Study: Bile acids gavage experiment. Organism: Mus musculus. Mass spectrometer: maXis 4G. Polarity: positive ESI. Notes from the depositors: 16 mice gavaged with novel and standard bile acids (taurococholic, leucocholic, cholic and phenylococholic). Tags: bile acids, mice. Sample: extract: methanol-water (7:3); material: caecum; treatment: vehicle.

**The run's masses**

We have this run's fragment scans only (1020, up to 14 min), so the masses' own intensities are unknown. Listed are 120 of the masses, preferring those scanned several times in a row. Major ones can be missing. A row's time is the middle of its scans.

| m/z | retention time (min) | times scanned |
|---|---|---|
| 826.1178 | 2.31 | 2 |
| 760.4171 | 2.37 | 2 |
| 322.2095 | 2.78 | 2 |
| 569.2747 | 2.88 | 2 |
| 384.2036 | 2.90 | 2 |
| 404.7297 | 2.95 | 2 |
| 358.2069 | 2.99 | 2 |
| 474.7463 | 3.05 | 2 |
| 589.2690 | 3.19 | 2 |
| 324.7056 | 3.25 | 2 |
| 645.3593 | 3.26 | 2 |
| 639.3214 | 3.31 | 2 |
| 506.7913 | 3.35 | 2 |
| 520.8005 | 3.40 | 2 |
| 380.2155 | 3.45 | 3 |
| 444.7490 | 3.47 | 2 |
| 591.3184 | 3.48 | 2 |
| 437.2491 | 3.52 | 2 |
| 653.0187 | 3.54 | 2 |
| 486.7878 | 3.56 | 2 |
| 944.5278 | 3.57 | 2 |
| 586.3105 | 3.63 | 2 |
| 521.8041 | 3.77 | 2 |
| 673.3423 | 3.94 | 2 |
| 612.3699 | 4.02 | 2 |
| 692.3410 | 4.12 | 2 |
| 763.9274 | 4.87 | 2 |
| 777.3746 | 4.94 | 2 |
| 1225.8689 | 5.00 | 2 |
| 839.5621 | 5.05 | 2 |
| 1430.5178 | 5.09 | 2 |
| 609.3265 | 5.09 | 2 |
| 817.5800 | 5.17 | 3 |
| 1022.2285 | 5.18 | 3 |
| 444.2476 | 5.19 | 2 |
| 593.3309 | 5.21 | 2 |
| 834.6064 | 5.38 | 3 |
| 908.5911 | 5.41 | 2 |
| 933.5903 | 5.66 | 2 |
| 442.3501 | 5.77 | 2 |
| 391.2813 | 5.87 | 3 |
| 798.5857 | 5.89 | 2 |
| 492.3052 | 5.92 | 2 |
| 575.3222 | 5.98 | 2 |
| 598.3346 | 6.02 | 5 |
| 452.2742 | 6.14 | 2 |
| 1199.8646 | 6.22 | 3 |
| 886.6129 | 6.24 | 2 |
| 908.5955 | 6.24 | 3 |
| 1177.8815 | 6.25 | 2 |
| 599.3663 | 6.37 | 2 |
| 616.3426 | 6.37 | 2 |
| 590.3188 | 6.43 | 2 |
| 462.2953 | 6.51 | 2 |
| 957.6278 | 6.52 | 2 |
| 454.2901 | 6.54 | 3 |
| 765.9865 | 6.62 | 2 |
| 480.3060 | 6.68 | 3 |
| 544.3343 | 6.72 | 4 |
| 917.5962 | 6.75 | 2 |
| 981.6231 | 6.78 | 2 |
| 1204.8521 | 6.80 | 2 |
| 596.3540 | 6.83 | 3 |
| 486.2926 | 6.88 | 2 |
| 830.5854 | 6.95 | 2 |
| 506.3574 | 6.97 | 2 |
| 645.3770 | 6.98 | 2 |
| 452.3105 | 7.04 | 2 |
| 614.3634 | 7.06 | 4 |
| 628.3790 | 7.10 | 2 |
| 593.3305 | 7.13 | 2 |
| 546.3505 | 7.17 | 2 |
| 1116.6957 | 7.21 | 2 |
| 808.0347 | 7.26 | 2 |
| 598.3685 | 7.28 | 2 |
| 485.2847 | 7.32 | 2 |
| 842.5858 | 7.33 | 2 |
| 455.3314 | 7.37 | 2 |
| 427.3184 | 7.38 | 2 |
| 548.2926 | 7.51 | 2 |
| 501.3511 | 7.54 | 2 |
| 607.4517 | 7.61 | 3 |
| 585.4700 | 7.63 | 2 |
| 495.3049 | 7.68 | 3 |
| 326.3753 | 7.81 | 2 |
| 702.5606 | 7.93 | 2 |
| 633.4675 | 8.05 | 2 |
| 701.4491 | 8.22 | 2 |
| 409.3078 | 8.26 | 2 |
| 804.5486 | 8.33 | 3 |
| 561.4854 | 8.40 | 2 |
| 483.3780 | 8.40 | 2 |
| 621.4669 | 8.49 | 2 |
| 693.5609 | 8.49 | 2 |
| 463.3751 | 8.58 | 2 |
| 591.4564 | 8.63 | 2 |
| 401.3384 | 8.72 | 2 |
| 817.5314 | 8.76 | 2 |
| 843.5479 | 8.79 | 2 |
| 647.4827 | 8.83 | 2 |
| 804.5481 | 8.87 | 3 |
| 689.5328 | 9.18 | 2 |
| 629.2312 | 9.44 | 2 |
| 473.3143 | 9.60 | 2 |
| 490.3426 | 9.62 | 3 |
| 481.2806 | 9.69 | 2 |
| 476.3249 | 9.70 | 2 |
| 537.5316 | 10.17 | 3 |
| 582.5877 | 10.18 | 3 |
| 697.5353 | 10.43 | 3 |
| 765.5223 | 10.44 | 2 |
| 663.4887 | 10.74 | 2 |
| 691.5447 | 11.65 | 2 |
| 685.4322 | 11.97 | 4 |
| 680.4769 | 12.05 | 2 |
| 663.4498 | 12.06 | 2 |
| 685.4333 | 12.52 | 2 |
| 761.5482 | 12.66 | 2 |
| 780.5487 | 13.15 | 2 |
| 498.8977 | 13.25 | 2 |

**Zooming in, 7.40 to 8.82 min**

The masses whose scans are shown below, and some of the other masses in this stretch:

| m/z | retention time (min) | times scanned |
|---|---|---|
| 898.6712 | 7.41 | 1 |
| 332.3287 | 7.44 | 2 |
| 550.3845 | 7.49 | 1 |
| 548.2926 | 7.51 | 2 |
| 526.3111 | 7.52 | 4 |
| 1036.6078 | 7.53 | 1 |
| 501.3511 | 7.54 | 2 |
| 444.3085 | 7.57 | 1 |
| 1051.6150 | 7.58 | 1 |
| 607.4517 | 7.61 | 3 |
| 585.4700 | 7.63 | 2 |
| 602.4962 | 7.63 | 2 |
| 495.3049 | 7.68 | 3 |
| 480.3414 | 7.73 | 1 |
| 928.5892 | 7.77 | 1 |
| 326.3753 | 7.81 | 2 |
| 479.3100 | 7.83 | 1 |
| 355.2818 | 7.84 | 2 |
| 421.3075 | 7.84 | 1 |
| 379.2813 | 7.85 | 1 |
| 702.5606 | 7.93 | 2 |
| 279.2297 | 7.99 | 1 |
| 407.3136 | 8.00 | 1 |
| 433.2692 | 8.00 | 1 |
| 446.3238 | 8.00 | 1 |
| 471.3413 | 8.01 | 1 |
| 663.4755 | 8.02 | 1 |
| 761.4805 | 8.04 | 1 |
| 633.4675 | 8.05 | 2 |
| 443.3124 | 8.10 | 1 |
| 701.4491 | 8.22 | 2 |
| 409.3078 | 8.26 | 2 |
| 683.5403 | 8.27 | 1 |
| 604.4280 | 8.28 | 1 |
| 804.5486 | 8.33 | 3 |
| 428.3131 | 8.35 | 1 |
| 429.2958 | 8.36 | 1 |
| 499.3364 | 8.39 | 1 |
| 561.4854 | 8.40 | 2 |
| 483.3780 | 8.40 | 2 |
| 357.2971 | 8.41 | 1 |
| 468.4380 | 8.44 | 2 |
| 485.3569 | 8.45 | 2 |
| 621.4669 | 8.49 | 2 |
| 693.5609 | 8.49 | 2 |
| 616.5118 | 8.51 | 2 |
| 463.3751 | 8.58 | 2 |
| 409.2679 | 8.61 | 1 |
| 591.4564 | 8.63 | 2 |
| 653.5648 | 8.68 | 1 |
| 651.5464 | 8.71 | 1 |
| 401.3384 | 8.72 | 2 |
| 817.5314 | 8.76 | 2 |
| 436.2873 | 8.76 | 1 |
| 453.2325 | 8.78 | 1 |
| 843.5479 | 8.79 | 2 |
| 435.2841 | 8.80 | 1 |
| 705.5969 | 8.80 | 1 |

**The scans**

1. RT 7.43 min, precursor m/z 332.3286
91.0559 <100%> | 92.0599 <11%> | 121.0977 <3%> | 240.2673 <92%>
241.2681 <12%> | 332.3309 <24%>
Composition C23H42N+; not identified further. This scan alone may not settle the call. Much of the strong signal is not assigned to this ion.

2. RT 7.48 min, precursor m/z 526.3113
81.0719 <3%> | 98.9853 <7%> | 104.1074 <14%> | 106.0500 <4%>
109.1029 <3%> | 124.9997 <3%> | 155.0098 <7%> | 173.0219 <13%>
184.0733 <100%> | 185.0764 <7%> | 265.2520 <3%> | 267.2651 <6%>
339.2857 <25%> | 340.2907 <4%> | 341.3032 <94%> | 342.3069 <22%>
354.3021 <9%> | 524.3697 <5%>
A weak lead: LPS 18:0, C24H48NO9P, [M+H]+.

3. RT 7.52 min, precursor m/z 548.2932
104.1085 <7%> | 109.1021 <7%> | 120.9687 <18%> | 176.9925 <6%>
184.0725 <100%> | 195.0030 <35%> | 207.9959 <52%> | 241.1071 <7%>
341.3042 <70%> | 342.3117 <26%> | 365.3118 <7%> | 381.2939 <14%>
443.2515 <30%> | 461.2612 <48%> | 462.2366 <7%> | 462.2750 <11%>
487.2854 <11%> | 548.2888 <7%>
Appears at about the same time as scan 2, and together they fit one molecule, C24H48NO9P, as [M+H]+ there and [M+Na]+ here. That would make the ion C24H48NNaO9P+.
Peak formulas, by exact mass:
- 109.1021 = C8H13+
- 120.9687 = C2H2O4P+
- 176.9925 = C3H7NaO5P+
- 195.0030 = C3H9NaO6P+
- 241.1071 = C12H17O5+
- 341.3042 = C21H41O3+

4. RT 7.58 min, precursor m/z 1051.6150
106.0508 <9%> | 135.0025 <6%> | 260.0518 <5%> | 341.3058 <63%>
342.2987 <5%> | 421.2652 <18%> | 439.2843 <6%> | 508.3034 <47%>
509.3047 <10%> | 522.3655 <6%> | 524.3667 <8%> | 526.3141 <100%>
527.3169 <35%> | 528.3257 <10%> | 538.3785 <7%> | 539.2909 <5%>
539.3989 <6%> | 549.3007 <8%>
Comes out with scan 2, and together they fit one molecule, C24H48NO9P, as [M+H]+ there and [2M+H]+ here. The ion is then C48H97N2O18P2+.

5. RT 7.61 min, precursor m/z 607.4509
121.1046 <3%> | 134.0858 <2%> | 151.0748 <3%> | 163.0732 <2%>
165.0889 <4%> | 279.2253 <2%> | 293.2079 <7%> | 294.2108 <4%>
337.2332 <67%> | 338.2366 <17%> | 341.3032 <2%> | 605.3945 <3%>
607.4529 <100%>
Ion formula probably C34H64NaO7+. This scan alone may not settle the call.

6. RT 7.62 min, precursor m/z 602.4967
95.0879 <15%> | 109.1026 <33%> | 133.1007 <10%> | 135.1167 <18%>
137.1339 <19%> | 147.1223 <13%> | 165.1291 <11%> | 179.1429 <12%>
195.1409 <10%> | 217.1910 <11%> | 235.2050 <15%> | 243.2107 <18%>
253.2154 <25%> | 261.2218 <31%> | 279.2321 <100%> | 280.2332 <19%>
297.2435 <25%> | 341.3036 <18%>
Ion formula probably C34H68NO7+. Another ion of the same compound would help confirm this. Confidence 0.75.
Peak formulas, by exact mass:
- 133.1007 = C10H13+
- 135.1167 = C10H15+
- 179.1429 = C12H19O+
- 243.2107 = C18H27+
- 261.2218 = C18H29O+
- 279.2321 = C18H31O2+
- 297.2435 = C18H33O3+

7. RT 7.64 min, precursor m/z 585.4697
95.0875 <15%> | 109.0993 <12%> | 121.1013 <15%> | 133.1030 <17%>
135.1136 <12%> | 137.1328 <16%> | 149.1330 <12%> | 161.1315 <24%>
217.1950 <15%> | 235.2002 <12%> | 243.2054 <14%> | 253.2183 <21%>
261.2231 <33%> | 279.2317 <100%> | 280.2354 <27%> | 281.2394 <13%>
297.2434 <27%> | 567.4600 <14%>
Ion formula probably C34H65O7+. This scan alone may not settle the call. Confidence 0.88.
Peak formulas, by exact mass:
- 121.1013 = C9H13+
- 137.1328 = C10H17+
- 149.1330 = C11H17+
- 217.1950 = C16H25+
- 261.2231 = C18H29O+
- 279.2317 = C18H31O2+
- 297.2434 = C18H33O3+

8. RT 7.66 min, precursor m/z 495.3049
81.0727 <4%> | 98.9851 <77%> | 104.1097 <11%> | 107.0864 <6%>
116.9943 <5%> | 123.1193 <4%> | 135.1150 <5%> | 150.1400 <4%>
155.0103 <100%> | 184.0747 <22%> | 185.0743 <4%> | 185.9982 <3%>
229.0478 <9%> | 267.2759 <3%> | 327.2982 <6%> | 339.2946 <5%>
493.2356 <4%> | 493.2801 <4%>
Ion formula probably C24H48O8P+. This scan alone may not settle the call. Confidence 0.84.
Peak formulas, by exact mass:
- 98.9851 = H4O4P+
- 107.0864 = C8H11+
- 155.0103 = C3H8O5P+
- 229.0478 = C6H14O7P+

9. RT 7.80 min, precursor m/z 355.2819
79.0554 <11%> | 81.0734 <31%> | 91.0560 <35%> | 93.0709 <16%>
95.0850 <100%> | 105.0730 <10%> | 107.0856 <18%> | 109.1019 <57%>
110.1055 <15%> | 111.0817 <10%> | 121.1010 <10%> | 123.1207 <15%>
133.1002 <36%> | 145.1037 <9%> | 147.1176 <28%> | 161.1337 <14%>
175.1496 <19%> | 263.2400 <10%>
Composition C21H39O4+; not identified further. This scan alone may not settle the call. Confidence 0.98.
Peak formulas, by exact mass:
- 79.0554 = C6H7+
- 93.0709 = C7H9+
- 95.0850 = C7H11+
- 107.0856 = C8H11+
- 109.1019 = C8H13+
- 111.0817 = C7H11O+
- 121.1010 = C9H13+
- 147.1176 = C11H15+
- 161.1337 = C12H17+

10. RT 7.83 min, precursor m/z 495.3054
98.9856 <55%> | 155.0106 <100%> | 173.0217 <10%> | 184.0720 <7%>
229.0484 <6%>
Ion formula probably C24H48O8P+. This scan alone may not settle the call. Confidence 0.86.
Peak formulas, by exact mass:
- 155.0106 = C3H8O5P+
- 173.0217 = C3H10O6P+
- 229.0484 = C6H14O7P+

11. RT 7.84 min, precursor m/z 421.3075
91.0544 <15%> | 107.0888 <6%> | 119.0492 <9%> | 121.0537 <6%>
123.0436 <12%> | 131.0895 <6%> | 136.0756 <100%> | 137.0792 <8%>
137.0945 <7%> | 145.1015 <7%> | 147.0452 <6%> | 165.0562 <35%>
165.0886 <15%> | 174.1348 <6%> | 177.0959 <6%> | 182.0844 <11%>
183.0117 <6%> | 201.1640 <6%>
Fragments with one fitting formula: 174.1348 C6H16N5O+, 145.1015 C11H13+, 91.0544 C7H7+.

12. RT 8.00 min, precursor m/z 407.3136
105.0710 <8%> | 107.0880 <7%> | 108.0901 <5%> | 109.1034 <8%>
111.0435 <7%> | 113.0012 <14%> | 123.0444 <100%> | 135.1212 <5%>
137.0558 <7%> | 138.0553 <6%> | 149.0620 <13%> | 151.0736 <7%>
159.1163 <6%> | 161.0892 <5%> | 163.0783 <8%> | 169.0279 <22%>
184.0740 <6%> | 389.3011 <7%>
Fragments with one fitting formula: 138.0553 C7H8NO2+, 123.0444 C7H7O2+, 105.0710 C8H9+.

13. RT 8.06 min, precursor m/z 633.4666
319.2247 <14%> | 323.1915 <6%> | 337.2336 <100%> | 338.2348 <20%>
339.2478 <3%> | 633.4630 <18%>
Ion formula probably C36H66NaO7+. This scan alone may not settle the call.

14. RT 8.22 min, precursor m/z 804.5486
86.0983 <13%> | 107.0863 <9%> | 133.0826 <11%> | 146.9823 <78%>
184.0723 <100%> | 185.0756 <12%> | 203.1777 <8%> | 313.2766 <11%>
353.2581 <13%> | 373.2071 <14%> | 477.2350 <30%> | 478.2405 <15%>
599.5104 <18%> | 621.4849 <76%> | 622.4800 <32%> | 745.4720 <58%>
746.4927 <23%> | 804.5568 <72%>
Ion formula probably C46H79NO8P+.

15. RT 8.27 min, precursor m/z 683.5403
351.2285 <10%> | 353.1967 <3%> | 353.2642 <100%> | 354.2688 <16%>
Composition C38H76NaO8+; not identified further.

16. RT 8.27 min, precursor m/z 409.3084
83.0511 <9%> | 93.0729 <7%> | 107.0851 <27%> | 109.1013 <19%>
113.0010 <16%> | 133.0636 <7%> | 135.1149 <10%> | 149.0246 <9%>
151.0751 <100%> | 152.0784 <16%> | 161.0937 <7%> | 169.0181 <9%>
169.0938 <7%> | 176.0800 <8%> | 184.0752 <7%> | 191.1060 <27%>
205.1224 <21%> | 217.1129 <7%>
Ion formula probably C28H41O2+. Confidence 0.54.
Peak formulas, by exact mass:
- 107.0851 = C8H11+
- 109.1013 = C8H13+
- 151.0751 = C9H11O2+
- 205.1224 = C13H17O2+
Structure candidates for C28H40O2 [M+H]+, most likely first:
- CC(C)=CCCC(C)=CCCC(C)=CCCC(C)=CCC1=CC(=O)C(C)=C(C)C1=O: 0.10
- something else: 0.90

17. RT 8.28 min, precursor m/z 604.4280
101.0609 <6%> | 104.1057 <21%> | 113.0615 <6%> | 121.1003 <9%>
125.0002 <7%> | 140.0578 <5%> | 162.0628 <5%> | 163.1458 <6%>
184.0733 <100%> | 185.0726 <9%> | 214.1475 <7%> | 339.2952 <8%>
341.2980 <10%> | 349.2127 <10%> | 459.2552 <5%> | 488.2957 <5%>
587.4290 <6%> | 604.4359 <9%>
Likely the lipid LPC 24:2 or its isomer PC O-24:2 (C32H62NO7P, [M+H]+). Confidence 0.76.
Peak formulas, by exact mass:
- 101.0609 = C5H9O2+
- 125.0002 = C2H6O4P+
- 184.0733 = C5H15NO4P+
- 604.4359 = C32H63NO7P+ (precursor)

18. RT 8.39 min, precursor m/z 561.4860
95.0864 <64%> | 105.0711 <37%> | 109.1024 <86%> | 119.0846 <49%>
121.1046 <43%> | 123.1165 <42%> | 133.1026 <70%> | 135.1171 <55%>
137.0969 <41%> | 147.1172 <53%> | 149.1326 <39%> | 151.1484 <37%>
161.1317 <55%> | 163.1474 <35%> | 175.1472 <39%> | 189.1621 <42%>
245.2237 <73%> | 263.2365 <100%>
Composition C36H65O4+; not identified further. This scan alone may not settle the call.

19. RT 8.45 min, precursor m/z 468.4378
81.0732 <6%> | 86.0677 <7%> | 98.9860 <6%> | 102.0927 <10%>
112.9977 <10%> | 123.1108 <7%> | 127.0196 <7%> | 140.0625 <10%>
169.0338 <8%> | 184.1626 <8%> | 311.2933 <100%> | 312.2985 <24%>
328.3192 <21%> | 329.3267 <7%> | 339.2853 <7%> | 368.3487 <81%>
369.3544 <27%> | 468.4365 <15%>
Composition C29H58NO3+; not identified further. This scan alone may not settle the call.

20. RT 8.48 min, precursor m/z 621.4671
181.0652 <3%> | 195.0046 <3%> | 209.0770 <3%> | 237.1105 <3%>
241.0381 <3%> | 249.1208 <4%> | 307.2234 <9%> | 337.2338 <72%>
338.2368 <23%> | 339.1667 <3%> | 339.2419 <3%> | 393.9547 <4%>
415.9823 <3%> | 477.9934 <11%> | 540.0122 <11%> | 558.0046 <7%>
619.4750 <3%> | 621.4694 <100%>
Ion formula probably C35H66NaO7+. This scan alone may not settle the call.

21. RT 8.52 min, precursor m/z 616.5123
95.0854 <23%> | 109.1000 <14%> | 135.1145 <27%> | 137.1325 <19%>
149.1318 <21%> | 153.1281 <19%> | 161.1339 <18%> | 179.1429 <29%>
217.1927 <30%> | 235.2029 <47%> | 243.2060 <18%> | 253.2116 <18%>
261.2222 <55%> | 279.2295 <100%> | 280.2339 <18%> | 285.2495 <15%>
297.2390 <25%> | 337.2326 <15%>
Ion formula probably C35H70NO7+. This scan alone may not settle the call.

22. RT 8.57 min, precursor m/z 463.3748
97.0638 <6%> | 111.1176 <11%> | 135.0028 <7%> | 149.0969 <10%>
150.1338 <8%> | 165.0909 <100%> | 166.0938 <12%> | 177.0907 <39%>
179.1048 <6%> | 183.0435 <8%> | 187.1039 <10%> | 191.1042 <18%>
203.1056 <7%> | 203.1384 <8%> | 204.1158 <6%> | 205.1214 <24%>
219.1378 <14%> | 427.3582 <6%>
C29H51O4+; most likely C29H50O4 as [M+H]+. No structure assigned. Confidence 0.70. Class: Prenol lipids.
Peak formulas, by exact mass:
- 111.1176 = C8H15+
- 149.0969 = C10H13O+
- 165.0909 = C10H13O2+
- 177.0907 = C11H13O2+
- 219.1378 = C14H19O2+
- 427.3582 = C29H47O2+ (loss of 2 H2O)

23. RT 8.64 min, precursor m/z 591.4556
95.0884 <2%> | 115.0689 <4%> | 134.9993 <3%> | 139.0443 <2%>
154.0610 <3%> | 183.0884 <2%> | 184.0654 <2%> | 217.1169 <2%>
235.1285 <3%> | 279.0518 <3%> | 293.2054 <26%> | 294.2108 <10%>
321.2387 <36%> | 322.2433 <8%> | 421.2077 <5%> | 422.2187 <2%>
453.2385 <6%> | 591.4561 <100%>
Fragments with one fitting formula: 154.0610 C6H8N3O2+.

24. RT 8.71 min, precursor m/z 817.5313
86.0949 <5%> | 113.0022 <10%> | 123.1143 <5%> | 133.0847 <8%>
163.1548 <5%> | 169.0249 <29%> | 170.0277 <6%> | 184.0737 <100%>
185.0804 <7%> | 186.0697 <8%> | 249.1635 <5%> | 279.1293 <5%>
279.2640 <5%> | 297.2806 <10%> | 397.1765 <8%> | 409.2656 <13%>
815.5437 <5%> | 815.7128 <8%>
A weak lead: PC 34:5;O3, C42H74NO11P, [M+NH4]+. Confidence 0.59.
Peak formulas, by exact mass:
- 169.0249 = C6H5N2O4+
- 184.0737 = C5H15NO4P+
- 185.0804 = C9H13O4+
- 249.1635 = C19H21+
- 297.2806 = C19H37O2+

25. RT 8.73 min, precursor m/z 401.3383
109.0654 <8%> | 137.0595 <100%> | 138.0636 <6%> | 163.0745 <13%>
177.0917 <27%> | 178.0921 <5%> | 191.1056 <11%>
Ion formula probably C27H45O2+. This scan alone may not settle the call. Confidence 0.87.
Peak formulas, by exact mass:
- 109.0654 = C7H9O+
- 137.0595 = C8H9O2+
- 177.0917 = C11H13O2+
Structure candidates for C27H44O2 [M+H]+, most likely first:
- CC(=CCCC1(C)CCc2cc(O)cc(C)c2O1)CCCC(C)CCCC(C)C: 0.27
- something else: 0.73

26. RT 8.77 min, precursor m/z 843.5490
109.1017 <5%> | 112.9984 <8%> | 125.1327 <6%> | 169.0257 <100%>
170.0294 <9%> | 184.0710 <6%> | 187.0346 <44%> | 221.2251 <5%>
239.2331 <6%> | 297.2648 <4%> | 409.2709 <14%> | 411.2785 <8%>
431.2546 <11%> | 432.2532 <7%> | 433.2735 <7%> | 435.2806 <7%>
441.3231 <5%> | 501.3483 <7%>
Fragments with one fitting formula: 125.1327 C9H17+, 109.1017 C8H13+.

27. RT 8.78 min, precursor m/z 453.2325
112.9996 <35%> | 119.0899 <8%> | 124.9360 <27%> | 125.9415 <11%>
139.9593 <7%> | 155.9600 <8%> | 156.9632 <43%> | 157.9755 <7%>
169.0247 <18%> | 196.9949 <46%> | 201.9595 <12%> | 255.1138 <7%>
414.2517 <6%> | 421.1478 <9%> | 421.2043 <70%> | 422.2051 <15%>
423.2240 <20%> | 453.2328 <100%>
Ion formula probably C31H34OP+. Possibly formed in the source. Much of the strong signal is not assigned to this ion.

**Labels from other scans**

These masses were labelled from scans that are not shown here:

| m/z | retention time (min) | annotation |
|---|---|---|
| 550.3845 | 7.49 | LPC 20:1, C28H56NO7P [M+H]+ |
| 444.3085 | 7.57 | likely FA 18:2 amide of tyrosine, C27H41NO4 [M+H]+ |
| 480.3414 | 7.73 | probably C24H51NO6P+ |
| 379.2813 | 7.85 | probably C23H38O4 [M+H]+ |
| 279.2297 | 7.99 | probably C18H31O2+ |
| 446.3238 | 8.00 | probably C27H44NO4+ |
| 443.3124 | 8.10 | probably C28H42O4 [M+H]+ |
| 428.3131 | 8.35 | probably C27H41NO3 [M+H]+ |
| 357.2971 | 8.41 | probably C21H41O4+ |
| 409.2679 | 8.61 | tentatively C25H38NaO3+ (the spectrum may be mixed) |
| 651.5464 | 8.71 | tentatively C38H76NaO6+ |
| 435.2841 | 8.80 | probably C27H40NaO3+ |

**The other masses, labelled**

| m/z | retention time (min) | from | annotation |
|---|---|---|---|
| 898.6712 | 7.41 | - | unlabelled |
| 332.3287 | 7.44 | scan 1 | probably C23H42N+ (the spectrum may be mixed) |
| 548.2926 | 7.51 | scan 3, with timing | probably [M+Na]+ of the molecule that gives 526.3111 (tentatively LPS 18:0) |
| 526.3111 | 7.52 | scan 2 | tentatively LPS 18:0, C24H48NO9P [M+H]+ |
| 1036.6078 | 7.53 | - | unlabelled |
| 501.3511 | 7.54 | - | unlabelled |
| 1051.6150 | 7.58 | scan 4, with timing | probably [2M+H]+ of the molecule that gives 526.3111 (tentatively LPS 18:0) |
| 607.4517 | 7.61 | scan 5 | tentatively C34H64NaO7+ |
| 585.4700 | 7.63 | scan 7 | tentatively C34H65O7+ |
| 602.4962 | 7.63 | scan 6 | tentatively C34H68NO7+ |
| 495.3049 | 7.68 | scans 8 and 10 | tentatively C24H48O8P+ |
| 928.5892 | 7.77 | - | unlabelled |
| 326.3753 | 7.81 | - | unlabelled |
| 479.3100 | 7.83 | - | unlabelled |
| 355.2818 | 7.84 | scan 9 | probably C21H39O4+ |
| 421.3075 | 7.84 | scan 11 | unlabelled |
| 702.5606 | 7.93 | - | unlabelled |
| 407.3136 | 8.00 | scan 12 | unlabelled |
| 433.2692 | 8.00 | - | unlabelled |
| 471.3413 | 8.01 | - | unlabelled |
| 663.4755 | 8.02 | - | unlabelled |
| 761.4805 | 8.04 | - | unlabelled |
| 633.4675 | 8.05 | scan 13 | tentatively C36H66NaO7+ |
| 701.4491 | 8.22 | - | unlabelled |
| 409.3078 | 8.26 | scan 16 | tentatively C28H41O2+ |
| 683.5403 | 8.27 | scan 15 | probably C38H76NaO8+ |
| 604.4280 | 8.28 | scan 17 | likely LPC 24:2 or its isomer PC O-24:2, C32H62NO7P [M+H]+ |
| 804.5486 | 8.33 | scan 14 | tentatively C46H79NO8P+ |
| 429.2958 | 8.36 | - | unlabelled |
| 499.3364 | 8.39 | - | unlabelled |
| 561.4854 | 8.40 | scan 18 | probably C36H65O4+ |
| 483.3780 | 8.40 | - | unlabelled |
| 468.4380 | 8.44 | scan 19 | probably C29H58NO3+ |
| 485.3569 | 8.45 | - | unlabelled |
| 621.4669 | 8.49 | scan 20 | tentatively C35H66NaO7+ |
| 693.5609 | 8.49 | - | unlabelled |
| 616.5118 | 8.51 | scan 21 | tentatively C35H70NO7+ |
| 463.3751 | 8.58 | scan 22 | probably C29H50O4 [M+H]+ |
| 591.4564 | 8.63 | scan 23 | unlabelled |
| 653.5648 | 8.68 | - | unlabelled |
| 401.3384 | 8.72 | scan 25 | tentatively C27H45O2+ |
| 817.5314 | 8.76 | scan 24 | tentatively PC 34:5;O3, C42H74NO11P [M+NH4]+ |
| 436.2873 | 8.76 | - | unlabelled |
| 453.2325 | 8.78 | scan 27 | tentatively C31H34OP+ (the spectrum may be mixed) |
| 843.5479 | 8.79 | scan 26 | unlabelled |
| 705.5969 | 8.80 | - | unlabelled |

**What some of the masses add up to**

- At 7.52 min, 3 masses probably come from one molecule, tentatively LPS 18:0 (C24H48NO9P): 526.3111 [M+H]+, 548.2926 [M+Na]+ and 1051.6150 [2M+H]+.